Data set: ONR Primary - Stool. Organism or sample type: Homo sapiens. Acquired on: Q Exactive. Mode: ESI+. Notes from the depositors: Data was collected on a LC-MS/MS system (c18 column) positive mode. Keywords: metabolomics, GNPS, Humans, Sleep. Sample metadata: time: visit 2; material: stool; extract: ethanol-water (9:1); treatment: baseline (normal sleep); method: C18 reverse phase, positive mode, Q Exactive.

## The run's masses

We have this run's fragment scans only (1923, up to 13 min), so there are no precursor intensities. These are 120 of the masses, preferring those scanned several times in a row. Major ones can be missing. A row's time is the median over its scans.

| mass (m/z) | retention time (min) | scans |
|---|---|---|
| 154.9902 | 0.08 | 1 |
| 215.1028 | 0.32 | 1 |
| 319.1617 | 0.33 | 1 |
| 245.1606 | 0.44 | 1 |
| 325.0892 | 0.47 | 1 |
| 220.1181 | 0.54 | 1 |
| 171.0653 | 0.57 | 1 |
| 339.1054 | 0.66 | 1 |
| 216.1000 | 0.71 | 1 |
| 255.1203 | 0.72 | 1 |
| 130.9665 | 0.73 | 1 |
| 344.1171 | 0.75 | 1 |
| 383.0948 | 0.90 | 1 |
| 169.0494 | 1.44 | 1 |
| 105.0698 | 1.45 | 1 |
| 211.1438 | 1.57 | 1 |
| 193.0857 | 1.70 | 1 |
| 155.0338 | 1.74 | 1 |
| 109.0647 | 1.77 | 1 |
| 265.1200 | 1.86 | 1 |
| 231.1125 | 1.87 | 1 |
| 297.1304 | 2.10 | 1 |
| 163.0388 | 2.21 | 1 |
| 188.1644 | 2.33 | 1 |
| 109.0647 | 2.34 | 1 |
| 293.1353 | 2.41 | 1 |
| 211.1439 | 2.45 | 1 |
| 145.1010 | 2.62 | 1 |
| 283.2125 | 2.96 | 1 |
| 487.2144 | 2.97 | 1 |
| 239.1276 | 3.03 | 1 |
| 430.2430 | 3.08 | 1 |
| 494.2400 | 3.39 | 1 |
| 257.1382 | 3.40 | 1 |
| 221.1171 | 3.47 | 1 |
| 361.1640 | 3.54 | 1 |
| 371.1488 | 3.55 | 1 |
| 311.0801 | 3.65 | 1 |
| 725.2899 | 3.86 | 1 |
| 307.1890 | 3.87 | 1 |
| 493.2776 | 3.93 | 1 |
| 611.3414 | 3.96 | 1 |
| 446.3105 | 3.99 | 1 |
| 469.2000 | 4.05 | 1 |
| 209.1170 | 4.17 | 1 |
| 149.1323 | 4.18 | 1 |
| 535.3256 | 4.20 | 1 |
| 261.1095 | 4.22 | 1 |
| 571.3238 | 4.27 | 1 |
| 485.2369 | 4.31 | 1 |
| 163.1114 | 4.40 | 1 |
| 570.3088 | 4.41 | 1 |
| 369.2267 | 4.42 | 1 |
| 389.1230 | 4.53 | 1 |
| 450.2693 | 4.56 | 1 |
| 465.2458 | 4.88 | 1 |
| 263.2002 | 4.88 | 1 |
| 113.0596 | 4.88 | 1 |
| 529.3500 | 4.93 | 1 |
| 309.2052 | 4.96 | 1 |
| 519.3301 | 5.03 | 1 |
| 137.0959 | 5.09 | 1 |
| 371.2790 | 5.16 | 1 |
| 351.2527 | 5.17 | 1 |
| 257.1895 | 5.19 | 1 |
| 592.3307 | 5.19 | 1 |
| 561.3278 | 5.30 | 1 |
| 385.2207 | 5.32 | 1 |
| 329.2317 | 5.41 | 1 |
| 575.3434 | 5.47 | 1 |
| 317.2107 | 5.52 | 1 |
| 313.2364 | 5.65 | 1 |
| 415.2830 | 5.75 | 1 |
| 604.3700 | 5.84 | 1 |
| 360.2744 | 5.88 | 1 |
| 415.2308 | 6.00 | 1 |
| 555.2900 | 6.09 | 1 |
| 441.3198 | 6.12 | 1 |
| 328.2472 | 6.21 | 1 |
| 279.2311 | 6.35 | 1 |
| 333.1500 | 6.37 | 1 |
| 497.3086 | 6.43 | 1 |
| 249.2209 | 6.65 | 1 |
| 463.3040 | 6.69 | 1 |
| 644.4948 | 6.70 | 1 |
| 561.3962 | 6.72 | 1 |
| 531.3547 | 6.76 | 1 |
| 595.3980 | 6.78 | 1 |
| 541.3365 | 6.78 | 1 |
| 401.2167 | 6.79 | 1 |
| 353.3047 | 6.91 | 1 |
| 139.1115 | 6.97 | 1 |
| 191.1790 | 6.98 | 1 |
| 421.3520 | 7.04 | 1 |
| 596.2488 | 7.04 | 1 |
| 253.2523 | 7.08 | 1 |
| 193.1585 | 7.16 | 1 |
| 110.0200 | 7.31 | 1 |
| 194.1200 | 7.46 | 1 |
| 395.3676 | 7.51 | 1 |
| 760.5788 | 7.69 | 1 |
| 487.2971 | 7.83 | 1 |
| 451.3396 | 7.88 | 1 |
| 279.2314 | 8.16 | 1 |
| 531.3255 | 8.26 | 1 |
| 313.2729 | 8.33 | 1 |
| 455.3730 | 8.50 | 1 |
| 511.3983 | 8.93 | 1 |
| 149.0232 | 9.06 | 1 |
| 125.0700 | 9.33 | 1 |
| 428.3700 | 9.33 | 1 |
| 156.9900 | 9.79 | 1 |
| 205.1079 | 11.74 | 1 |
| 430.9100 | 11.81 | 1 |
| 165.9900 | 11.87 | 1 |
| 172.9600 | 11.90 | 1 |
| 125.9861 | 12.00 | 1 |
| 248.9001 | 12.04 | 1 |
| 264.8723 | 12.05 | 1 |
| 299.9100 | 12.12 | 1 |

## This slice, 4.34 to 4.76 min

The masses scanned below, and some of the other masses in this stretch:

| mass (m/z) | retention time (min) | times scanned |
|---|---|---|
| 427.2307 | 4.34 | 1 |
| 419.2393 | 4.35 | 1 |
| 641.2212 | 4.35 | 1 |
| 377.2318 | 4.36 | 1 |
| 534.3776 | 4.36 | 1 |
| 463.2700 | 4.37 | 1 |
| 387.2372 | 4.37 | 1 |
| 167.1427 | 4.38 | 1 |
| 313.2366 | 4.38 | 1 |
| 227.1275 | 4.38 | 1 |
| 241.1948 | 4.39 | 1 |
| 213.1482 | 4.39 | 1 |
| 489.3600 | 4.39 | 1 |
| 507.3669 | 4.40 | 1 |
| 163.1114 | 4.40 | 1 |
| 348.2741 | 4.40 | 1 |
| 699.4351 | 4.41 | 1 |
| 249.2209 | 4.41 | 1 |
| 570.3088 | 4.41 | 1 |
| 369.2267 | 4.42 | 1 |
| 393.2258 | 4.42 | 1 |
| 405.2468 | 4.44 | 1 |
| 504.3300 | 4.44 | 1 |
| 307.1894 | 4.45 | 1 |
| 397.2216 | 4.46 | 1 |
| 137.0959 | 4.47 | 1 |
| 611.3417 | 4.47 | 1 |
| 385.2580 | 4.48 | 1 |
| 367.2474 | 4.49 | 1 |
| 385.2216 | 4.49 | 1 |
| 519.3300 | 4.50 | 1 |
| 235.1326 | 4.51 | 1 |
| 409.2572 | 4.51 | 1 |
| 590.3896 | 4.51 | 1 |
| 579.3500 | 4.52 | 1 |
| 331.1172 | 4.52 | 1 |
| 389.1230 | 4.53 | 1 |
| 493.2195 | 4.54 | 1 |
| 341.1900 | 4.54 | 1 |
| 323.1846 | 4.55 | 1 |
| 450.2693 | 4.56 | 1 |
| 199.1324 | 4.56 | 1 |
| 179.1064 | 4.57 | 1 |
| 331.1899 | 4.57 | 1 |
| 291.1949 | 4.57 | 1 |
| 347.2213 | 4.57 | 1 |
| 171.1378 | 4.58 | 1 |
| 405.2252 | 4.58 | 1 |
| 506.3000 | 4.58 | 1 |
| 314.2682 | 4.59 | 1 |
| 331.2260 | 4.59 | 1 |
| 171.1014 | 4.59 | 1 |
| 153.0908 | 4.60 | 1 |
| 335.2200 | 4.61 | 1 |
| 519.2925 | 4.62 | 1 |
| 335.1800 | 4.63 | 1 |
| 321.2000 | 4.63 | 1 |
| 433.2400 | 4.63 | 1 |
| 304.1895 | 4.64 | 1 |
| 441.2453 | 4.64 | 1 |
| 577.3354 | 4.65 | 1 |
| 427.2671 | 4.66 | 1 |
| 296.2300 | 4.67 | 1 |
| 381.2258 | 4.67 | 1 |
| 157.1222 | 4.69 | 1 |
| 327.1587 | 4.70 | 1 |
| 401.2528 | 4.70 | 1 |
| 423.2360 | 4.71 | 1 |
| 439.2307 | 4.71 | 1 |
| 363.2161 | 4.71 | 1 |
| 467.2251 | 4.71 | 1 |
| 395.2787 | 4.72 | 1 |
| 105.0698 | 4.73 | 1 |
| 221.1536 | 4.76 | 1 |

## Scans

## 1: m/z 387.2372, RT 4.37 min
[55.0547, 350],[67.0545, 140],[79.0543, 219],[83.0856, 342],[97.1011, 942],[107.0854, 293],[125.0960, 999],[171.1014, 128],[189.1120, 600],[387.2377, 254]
Ion formula C20H35O7+; adduct and structure open. Confidence 1.00.
Assigned peaks: 55.0547 = C4H7+ | 67.0545 = C5H7+ | 79.0543 = C6H7+ | 83.0856 = C6H11+ | 97.1011 = C7H13+ | 107.0854 = C8H11+ | 125.0960 = C8H13O+ | 171.1014 = C9H15O3+ | 189.1120 = C9H17O4+ | 387.2377 = precursor

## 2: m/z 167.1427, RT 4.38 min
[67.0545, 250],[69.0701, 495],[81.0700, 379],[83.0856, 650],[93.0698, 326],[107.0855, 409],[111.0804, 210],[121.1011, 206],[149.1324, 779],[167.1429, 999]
Ion formula C11H19O+; adduct and structure open. Confidence 1.00.
Assigned peaks: 67.0545 = C5H7+ | 69.0701 = C5H9+ loss of C6H10O | 81.0700 = C6H9+ loss of C5H10O | 83.0856 = C6H11+ loss of C5H8O | 93.0698 = C7H9+ loss of C4H10O | 107.0855 = C8H11+ loss of C3H8O | 111.0804 = C7H11O+ loss of C4H8 | 149.1324 = C11H17+ loss of H2O | 167.1429 = precursor

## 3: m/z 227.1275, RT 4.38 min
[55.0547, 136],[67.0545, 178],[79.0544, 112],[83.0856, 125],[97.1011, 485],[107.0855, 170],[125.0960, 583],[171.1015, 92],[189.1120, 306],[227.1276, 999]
Ion formula C12H19O4+; adduct and structure open. Confidence 1.00.
Assigned peaks: 55.0547 = C4H7+ | 67.0545 = C5H7+ | 79.0544 = C6H7+ | 83.0856 = C6H11+ | 97.1011 = C7H13+ | 107.0855 = C8H11+ | 125.0960 = C8H13O+ | 171.1015 = C9H15O3+ loss of C3H4O | 189.1120 = C9H17O4+ loss of C3H2 | 227.1276 = precursor

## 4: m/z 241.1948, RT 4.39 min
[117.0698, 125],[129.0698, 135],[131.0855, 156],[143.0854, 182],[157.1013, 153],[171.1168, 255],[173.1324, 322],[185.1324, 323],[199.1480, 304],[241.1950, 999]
Ion formula C18H25+; adduct and structure open. Confidence 0.99.
Assigned peaks: 117.0698 = C9H9+ | 129.0698 = C10H9+ | 131.0855 = C10H11+ | 143.0854 = C11H11+ loss of C7H14 | 157.1013 = C12H13+ loss of C6H12 | 171.1168 = C13H15+ loss of C5H10 | 173.1324 = C13H17+ loss of C5H8 | 185.1324 = C14H17+ loss of C4H8 | 199.1480 = C15H19+ loss of C3H6 | 241.1950 = precursor

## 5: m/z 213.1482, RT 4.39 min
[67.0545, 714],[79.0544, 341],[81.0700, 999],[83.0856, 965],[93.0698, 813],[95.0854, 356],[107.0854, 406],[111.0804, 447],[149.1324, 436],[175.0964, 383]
Ion formula C12H21O3+; adduct and structure open. Confidence 1.00.
Assigned peaks: 67.0545 = C5H7+ | 79.0544 = C6H7+ | 81.0700 = C6H9+ | 83.0856 = C6H11+ | 93.0698 = C7H9+ | 95.0854 = C7H11+ | 107.0854 = C8H11+ | 111.0804 = C7H11O+ | 149.1324 = C11H17+ loss of CH2O2 + H2O

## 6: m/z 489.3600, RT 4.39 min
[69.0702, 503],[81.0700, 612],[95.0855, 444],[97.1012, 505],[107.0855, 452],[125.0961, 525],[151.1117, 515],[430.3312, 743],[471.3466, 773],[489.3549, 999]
Fragments with one fitting formula: 151.1117 C10H15O+, 125.0961 C8H13O+, 107.0855 C8H11+, 97.1012 C7H13+, 95.0855 C7H11+, 81.0700 C6H9+, 69.0702 C5H9+. No confident formula. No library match.

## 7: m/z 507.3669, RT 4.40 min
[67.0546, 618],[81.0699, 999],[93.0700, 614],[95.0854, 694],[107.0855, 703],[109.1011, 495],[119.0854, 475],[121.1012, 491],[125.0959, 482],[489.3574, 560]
Ion formula C30H51O6+; adduct and structure open. Confidence 0.99.
Assigned peaks: 67.0546 = C5H7+ | 81.0699 = C6H9+ | 93.0700 = C7H9+ | 95.0854 = C7H11+ | 107.0855 = C8H11+ | 109.1011 = C8H13+ | 119.0854 = C9H11+ | 125.0959 = C8H13O+ | 489.3574 = C30H49O5+ loss of H2O

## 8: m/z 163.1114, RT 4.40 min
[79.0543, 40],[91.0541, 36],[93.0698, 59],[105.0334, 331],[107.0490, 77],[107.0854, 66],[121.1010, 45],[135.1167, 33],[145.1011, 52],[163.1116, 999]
Ion formula C11H15O+; adduct and structure open. Confidence 1.00.
Assigned peaks: 79.0543 = C6H7+ loss of C5H8O | 91.0541 = C7H7+ loss of C4H8O | 93.0698 = C7H9+ loss of C4H6O | 105.0334 = C7H5O+ loss of C4H10 | 107.0490 = C7H7O+ loss of C4H8 | 107.0854 = C8H11+ loss of C3H4O | 135.1167 = C10H15+ loss of CO | 145.1011 = C11H13+ loss of H2O | 163.1116 = precursor

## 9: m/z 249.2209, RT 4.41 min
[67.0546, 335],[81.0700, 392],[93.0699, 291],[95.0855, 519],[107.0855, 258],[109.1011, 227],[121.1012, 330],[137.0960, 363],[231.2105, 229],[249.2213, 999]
Ion formula C17H29O+; adduct and structure open. Confidence 1.00.
Assigned peaks: 67.0546 = C5H7+ | 81.0700 = C6H9+ | 93.0699 = C7H9+ | 95.0855 = C7H11+ | 107.0855 = C8H11+ | 109.1011 = C8H13+ | 137.0960 = C9H13O+ | 231.2105 = C17H27+ loss of H2O | 249.2213 = precursor

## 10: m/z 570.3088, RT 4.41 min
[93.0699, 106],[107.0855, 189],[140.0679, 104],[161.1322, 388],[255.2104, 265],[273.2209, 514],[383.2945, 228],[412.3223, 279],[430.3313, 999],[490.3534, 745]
Likely formula C29H47NO8S ([M+H]+, ion C29H48NO8S+). Confidence 0.81.
Assigned peaks: 93.0699 = C7H9+ | 107.0855 = C8H11+ | 161.1322 = C12H17+ | 255.2104 = C19H27+ | 273.2209 = C19H29O+ | 383.2945 = C26H39O2+ | 412.3223 = C27H42NO2+ | 430.3313 = C27H44NO3+ | 490.3534 = C29H48NO5+ loss of SO3

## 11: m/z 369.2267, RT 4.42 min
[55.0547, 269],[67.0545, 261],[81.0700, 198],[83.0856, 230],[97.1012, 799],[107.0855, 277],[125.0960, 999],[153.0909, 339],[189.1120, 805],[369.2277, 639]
Ion formula C20H33O6+; adduct and structure open. Confidence 0.98.
Assigned peaks: 55.0547 = C4H7+ | 67.0545 = C5H7+ | 81.0700 = C6H9+ | 83.0856 = C6H11+ | 97.1012 = C7H13+ | 107.0855 = C8H11+ | 125.0960 = C8H13O+ | 153.0909 = C9H13O2+ | 189.1120 = C9H17O4+ | 369.2277 = precursor

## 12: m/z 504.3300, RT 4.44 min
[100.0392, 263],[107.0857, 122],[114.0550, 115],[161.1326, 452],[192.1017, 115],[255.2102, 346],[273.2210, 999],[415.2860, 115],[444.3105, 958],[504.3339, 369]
Likely formula C29H45NO6 ([M+H]+, ion C29H46NO6+). Confidence 0.93.
Structure candidates for C29H45NO6 [M+H]+, most likely first: 0.11 CC(=O)OC1CC(C(=O)O)CNC12OC1CC3C4CCC5CC(O)CCC5(C)C4CCC3(C)C1C2C (in silico) | 0.89 none of these
Assigned peaks: 100.0392 = C4H6NO2+ | 107.0857 = C8H11+ | 114.0550 = C5H8NO2+ | 161.1326 = C12H17+ | 192.1017 = C11H14NO2+ | 255.2102 = C19H27+ | 273.2210 = C19H29O+ | 415.2860 = C29H37NO+• | 444.3105 = C27H42NO4+ loss of C2H4O2 | 504.3339 = precursor

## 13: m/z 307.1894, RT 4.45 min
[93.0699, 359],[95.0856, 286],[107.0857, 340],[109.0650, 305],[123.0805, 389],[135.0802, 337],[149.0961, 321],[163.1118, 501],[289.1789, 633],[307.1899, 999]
Ion formula C18H27O4+; adduct and structure open. Confidence 0.97.
Assigned peaks: 93.0699 = C7H9+ | 95.0856 = C7H11+ | 107.0857 = C8H11+ | 109.0650 = C7H9O+ | 123.0805 = C8H11O+ | 135.0802 = C9H11O+ | 149.0961 = C10H13O+ | 163.1118 = C11H15O+ | 289.1789 = C18H25O3+ loss of H2O | 307.1899 = precursor

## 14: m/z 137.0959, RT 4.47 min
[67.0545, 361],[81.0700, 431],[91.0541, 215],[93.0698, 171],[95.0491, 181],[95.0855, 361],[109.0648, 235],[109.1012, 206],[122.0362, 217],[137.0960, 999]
Ion formula C9H13O+; adduct and structure open. Confidence 1.00.
Assigned peaks: 67.0545 = C5H7+ loss of C4H6O | 81.0700 = C6H9+ loss of C3H4O | 91.0541 = C7H7+ loss of C2H6O | 93.0698 = C7H9+ loss of C2H4O | 95.0491 = C6H7O+ loss of C3H6 | 95.0855 = C7H11+ loss of C2H2O | 109.0648 = C7H9O+ loss of C2H4 | 109.1012 = C8H13+ loss of CO | 137.0960 = precursor

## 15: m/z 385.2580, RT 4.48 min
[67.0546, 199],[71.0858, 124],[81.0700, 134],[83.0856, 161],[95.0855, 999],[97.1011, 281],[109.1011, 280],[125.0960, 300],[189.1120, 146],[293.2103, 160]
Best ion formula, uncertain: C21H37O6+. Confidence 0.74.
Assigned peaks: 67.0546 = C5H7+ | 71.0858 = C5H11+ | 81.0700 = C6H9+ | 83.0856 = C6H11+ | 95.0855 = C7H11+ | 97.1011 = C7H13+ | 109.1011 = C8H13+ | 125.0960 = C8H13O+ | 189.1120 = C9H17O4+ | 293.2103 = C18H29O3+ loss of C3H8O3

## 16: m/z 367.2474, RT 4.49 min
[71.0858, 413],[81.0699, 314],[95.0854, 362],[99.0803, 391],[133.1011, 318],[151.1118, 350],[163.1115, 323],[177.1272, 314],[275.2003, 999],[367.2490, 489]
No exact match. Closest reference: FA 18:2;O3 ([M+H-H2O]+ 311.2217), shifted by +56.0262 (+C3H4O). 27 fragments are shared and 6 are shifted. That gives C21H35O5+. The formula is firmer than the structure.
Assigned peaks: 81.0699 = C6H9+ | 95.0854 = C7H11+ | 133.1011 = C10H13+ | 151.1118 = C10H15O+ | 163.1115 = C11H15O+ | 177.1272 = C12H17O+ | 275.2003 = C18H27O2+ loss of C3H8O3 | 367.2490 = precursor

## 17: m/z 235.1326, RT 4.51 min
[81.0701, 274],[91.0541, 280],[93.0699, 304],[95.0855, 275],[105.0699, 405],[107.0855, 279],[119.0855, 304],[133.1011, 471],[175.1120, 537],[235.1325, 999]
Ion formula C14H19O3+; adduct and structure open. Confidence 1.00.
Assigned peaks: 81.0701 = C6H9+ | 91.0541 = C7H7+ | 93.0699 = C7H9+ | 95.0855 = C7H11+ | 105.0699 = C8H9+ | 107.0855 = C8H11+ | 119.0855 = C9H11+ | 133.1011 = C10H13+ | 175.1120 = C12H15O+ loss of C2H4O2 | 235.1325 = precursor

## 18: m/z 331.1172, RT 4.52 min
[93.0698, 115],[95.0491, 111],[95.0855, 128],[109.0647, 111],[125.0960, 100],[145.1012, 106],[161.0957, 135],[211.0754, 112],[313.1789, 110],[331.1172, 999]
Best ion formula, uncertain: C18H19O6+. Confidence 0.81.
Assigned peaks: 93.0698 = C7H9+ | 95.0491 = C6H7O+ | 95.0855 = C7H11+ | 109.0647 = C7H9O+ | 125.0960 = C8H13O+ | 145.1012 = C11H13+ | 161.0957 = C11H13O+ | 211.0754 = C14H11O2+ | 331.1172 = precursor

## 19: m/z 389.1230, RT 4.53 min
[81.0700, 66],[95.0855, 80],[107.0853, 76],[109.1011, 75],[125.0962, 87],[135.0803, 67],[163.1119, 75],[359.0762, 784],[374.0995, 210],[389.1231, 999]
Likely formula C20H20O8 ([M+H]+, ion C20H21O8+). Confidence 1.00. Likely class: Flavonoids.
Structure candidates for C20H20O8 [M+H]+, most likely first: 0.14 5-Demethylnobiletin, COc1ccc(-c2cc(=O)c3c(O)c(OC)c(OC)c(OC)c3o2)cc1OC | 0.86 none of these
Assigned peaks: 81.0700 = C6H9+ | 95.0855 = C7H11+ | 107.0853 = C8H11+ | 109.1011 = C8H13+ | 125.0962 = C8H13O+ | 135.0803 = C9H11O+ | 163.1119 = C11H15O+ | 359.0762 = C18H15O8+ loss of C2H6 | 374.0995 = C19H18O8+• | 389.1231 = precursor

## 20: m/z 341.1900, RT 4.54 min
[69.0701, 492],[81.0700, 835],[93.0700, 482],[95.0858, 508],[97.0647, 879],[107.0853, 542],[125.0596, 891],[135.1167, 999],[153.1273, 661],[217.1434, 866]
Fragments with one fitting formula: 153.1273 C10H17O+, 135.1167 C10H15+, 125.0596 C7H9O2+, 107.0853 C8H11+, 97.0647 C6H9O+, 95.0858 C7H11+, 93.0700 C7H9+, 81.0700 C6H9+, 69.0701 C5H9+. No confident formula. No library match.

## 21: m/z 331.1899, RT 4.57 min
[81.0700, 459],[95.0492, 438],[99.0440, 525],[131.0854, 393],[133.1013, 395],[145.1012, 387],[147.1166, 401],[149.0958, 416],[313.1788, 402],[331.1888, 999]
Ion formula C20H27O4+; adduct and structure open. Confidence 1.00.
Assigned peaks: 81.0700 = C6H9+ | 95.0492 = C6H7O+ | 99.0440 = C5H7O2+ | 131.0854 = C10H11+ | 133.1013 = C10H13+ | 145.1012 = C11H13+ | 147.1166 = C11H15+ | 149.0958 = C10H13O+ | 313.1788 = C20H25O3+ loss of H2O | 331.1888 = precursor

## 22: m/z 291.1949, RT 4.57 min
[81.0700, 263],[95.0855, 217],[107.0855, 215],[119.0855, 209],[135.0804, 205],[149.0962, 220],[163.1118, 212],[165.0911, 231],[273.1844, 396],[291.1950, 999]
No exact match. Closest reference: FA 18:4;O ([M+H-H2O]+ 275.2006), shifted by +15.9949 (+O). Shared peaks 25, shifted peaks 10. That gives C18H27O3+. Suggests an extra oxygen (hydroxylated or oxidized form). The formula is firmer than the structure.
Assigned peaks: 81.0700 = C6H9+ | 95.0855 = C7H11+ | 107.0855 = C8H11+ | 119.0855 = C9H11+ | 135.0804 = C9H11O+ | 149.0962 = C10H13O+ | 163.1118 = C11H15O+ | 165.0911 = C10H13O2+ | 273.1844 = C18H25O2+ loss of H2O | 291.1950 = precursor

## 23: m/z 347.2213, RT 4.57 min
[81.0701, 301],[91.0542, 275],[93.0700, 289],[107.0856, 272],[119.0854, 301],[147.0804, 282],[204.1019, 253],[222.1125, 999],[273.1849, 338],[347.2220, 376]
Likely formula C21H30O4 ([M+H]+, ion C21H31O4+). Confidence 0.72.
Assigned peaks: 81.0701 = C6H9+ | 91.0542 = C7H7+ | 93.0700 = C7H9+ | 107.0856 = C8H11+ | 119.0854 = C9H11+ | 147.0804 = C10H11O+ | 273.1849 = C18H25O2+ loss of C3H6O2 | 347.2220 = precursor

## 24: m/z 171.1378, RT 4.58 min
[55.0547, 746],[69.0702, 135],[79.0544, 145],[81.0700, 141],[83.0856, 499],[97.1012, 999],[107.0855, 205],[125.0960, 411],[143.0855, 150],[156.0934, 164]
Ion formula C10H19O2+; adduct and structure open. Confidence 1.00.
Assigned peaks: 55.0547 = C4H7+ | 69.0702 = C5H9+ | 79.0544 = C6H7+ | 81.0700 = C6H9+ loss of C4H10O2 | 83.0856 = C6H11+ loss of C4H8O2 | 97.1012 = C7H13+ loss of C3H6O2 | 107.0855 = C8H11+ | 125.0960 = C8H13O+ loss of C2H6O

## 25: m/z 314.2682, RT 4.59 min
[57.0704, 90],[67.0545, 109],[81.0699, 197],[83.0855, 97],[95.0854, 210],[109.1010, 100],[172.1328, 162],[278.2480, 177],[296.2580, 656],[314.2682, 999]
Ion formula C18H36NO3+; adduct and structure open. Confidence 0.99.
Assigned peaks: 57.0704 = C4H9+ | 67.0545 = C5H7+ | 81.0699 = C6H9+ | 83.0855 = C6H11+ | 95.0854 = C7H11+ | 109.1010 = C8H13+ | 172.1328 = C9H18NO2+ | 278.2480 = C18H32NO+ loss of 2 H2O | 296.2580 = C18H34NO2+ loss of H2O | 314.2682 = precursor

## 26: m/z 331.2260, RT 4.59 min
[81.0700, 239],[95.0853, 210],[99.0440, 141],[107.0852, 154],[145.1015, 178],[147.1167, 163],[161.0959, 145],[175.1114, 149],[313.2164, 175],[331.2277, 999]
Ion formula C21H31O3+; adduct and structure open. Confidence 0.99.
Assigned peaks: 81.0700 = C6H9+ | 95.0853 = C7H11+ | 99.0440 = C5H7O2+ | 107.0852 = C8H11+ | 145.1015 = C11H13+ | 147.1167 = C11H15+ | 161.0959 = C11H13O+ | 175.1114 = C12H15O+ | 313.2164 = C21H29O2+ loss of H2O | 331.2277 = precursor

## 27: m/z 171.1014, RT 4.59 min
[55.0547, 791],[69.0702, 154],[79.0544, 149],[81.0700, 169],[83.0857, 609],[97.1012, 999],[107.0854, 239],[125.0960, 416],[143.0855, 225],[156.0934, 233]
Ion formula C9H15O3+; adduct and structure open. Confidence 1.00.
Assigned peaks: 55.0547 = C4H7+ | 69.0702 = C5H9+ | 79.0544 = C6H7+ loss of C3H8O3 | 81.0700 = C6H9+ loss of C3H6O3 | 83.0857 = C6H11+ loss of C3H4O3 | 97.1012 = C7H13+ loss of C2H2O3 | 107.0854 = C8H11+ loss of CH2O2 + H2O | 125.0960 = C8H13O+ loss of CH2O2

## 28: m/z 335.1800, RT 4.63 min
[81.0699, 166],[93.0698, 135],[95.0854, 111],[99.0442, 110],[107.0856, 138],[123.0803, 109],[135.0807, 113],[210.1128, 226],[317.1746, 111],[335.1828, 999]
Fragments with one fitting formula: 135.0807 C9H11O+, 123.0803 C8H11O+, 107.0856 C8H11+, 99.0442 C5H7O2+, 95.0854 C7H11+, 93.0698 C7H9+, 81.0699 C6H9+. Candidate ion formulas, none certain: C14H27N2O7+ 0.13. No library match.

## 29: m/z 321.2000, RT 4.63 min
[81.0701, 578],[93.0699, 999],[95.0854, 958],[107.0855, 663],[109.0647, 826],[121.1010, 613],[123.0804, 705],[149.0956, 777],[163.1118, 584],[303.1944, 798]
Fragments with one fitting formula: 163.1118 C11H15O+, 123.0804 C8H11O+, 109.0647 C7H9O+, 107.0855 C8H11+, 95.0854 C7H11+, 93.0699 C7H9+, 81.0701 C6H9+. No confident formula. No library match.

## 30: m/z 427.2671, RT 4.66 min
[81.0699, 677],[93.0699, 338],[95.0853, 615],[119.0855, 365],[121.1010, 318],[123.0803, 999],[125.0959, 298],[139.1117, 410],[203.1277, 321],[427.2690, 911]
Best ion formula, uncertain: C23H39O7+. Another ion of the same compound would help confirm this. Confidence 0.63.
Assigned peaks: 81.0699 = C6H9+ | 93.0699 = C7H9+ | 95.0853 = C7H11+ | 119.0855 = C9H11+ | 123.0803 = C8H11O+ | 125.0959 = C8H13O+ | 139.1117 = C9H15O+ | 203.1277 = C10H19O4+ | 427.2690 = precursor

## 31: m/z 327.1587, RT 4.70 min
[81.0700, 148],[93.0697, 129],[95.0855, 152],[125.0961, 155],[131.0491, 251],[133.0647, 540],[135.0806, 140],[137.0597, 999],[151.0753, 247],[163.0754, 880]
Ion formula C20H23O4+; adduct and structure open. Confidence 1.00.
Assigned peaks: 81.0700 = C6H9+ | 93.0697 = C7H9+ | 95.0855 = C7H11+ | 125.0961 = C8H13O+ | 131.0491 = C9H7O+ | 133.0647 = C9H9O+ | 135.0806 = C9H11O+ | 137.0597 = C8H9O2+ | 151.0753 = C9H11O2+ | 163.0754 = C10H11O2+

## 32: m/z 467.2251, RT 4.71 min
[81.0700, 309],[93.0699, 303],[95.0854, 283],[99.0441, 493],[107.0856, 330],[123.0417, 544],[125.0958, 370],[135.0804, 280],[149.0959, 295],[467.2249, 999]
Best ion formula, uncertain: C22H36NaO9+. Another ion of the same compound would help confirm this. Confidence 0.73.
Assigned peaks: 81.0700 = C6H9+ | 93.0699 = C7H9+ | 95.0854 = C7H11+ | 99.0441 = C5H7O2+ | 107.0856 = C8H11+ | 123.0417 = C5H8NaO2+ | 125.0958 = C8H13O+ | 135.0804 = C9H11O+ | 149.0959 = C10H13O+ | 467.2249 = precursor

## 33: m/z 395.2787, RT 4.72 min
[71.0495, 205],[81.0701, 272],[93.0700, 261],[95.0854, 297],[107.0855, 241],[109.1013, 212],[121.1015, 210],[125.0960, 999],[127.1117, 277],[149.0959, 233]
Ion formula C23H39O5+; adduct and structure open. Confidence 0.98.
Assigned peaks: 71.0495 = C4H7O+ | 81.0701 = C6H9+ | 93.0700 = C7H9+ | 95.0854 = C7H11+ | 107.0855 = C8H11+ | 109.1013 = C8H13+ | 125.0960 = C8H13O+ | 127.1117 = C8H15O+ | 149.0959 = C10H13O+

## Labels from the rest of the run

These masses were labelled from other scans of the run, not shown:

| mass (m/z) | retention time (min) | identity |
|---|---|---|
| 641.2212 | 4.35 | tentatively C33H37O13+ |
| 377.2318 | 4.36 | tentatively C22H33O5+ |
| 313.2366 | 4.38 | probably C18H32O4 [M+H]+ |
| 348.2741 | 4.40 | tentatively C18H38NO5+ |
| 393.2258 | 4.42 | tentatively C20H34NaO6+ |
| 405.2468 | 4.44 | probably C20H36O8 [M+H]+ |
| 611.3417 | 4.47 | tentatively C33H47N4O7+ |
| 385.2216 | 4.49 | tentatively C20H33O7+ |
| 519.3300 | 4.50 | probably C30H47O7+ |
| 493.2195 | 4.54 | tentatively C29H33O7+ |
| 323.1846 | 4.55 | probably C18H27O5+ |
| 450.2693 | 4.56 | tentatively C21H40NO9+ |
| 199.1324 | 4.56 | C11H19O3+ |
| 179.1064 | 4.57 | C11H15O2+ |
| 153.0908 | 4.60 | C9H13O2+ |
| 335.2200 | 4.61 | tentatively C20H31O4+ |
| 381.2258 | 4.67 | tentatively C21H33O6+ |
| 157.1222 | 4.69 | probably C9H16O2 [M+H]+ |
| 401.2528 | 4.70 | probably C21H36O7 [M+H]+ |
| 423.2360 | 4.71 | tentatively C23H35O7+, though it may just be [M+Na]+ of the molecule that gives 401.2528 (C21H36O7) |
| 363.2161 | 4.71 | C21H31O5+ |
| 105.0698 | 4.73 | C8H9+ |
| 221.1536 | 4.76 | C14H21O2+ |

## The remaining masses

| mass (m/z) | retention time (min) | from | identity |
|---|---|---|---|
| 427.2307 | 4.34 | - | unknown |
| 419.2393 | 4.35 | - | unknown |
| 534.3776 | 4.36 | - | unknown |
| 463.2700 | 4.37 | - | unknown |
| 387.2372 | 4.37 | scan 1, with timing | probably [M+H-H2O]+ of the molecule that gives 405.2468 (C20H36O8) |
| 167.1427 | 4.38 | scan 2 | C11H19O+ |
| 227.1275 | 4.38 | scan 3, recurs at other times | C12H19O4+ (perhaps background, or a peak's tail) |
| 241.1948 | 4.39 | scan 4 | C18H25+ |
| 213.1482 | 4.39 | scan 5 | C12H21O3+ |
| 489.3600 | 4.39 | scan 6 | unknown |
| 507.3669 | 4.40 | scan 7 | C30H51O6+ |
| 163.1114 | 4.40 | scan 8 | C11H15O+ |
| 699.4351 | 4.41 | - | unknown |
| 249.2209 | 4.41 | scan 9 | C17H29O+ |
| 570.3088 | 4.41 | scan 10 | probably C29H47NO8S [M+H]+ |
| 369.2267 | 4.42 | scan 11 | C20H33O6+ |
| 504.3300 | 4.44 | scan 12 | probably C29H45NO6 [M+H]+ |
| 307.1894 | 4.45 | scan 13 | C18H27O4+, in a PEG-type series, so probably a contaminant |
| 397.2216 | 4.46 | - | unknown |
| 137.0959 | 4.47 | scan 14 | C9H13O+ |
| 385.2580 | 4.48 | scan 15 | tentatively C21H37O6+ |
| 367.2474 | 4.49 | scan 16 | C21H35O5+ |
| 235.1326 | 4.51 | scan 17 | C14H19O3+ |
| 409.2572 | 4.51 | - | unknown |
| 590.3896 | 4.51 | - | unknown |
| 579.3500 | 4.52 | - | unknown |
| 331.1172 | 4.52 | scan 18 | tentatively C18H19O6+ |
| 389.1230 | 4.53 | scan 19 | probably C20H20O8 [M+H]+ |
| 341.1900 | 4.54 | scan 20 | unknown |
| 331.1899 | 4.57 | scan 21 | C20H27O4+ |
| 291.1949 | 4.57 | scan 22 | C18H27O3+ |
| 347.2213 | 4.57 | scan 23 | probably C21H30O4 [M+H]+ |
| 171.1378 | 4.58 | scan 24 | C10H19O2+ |
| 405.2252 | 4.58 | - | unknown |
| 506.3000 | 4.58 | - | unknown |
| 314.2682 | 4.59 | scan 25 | C18H36NO3+ |
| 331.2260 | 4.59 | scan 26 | C21H31O3+ |
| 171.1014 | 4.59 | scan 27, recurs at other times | C9H15O3+ (perhaps background, or a peak's tail) |
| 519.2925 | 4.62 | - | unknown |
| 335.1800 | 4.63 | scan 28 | unknown |
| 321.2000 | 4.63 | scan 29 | unknown |
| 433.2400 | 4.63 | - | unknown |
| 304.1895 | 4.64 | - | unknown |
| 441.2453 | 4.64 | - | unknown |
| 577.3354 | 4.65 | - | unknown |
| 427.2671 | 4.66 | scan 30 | tentatively C23H39O7+ |
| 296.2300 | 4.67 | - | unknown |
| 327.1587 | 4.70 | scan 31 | C20H23O4+ |
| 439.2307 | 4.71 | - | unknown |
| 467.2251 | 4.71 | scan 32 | tentatively C22H36NaO9+ |
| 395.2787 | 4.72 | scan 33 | C23H39O5+ |

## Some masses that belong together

- At 4.44 min, 2 masses probably come from one molecule, C20H36O8: 405.2468 [M+H]+ and 387.2372 [M+H-H2O]+.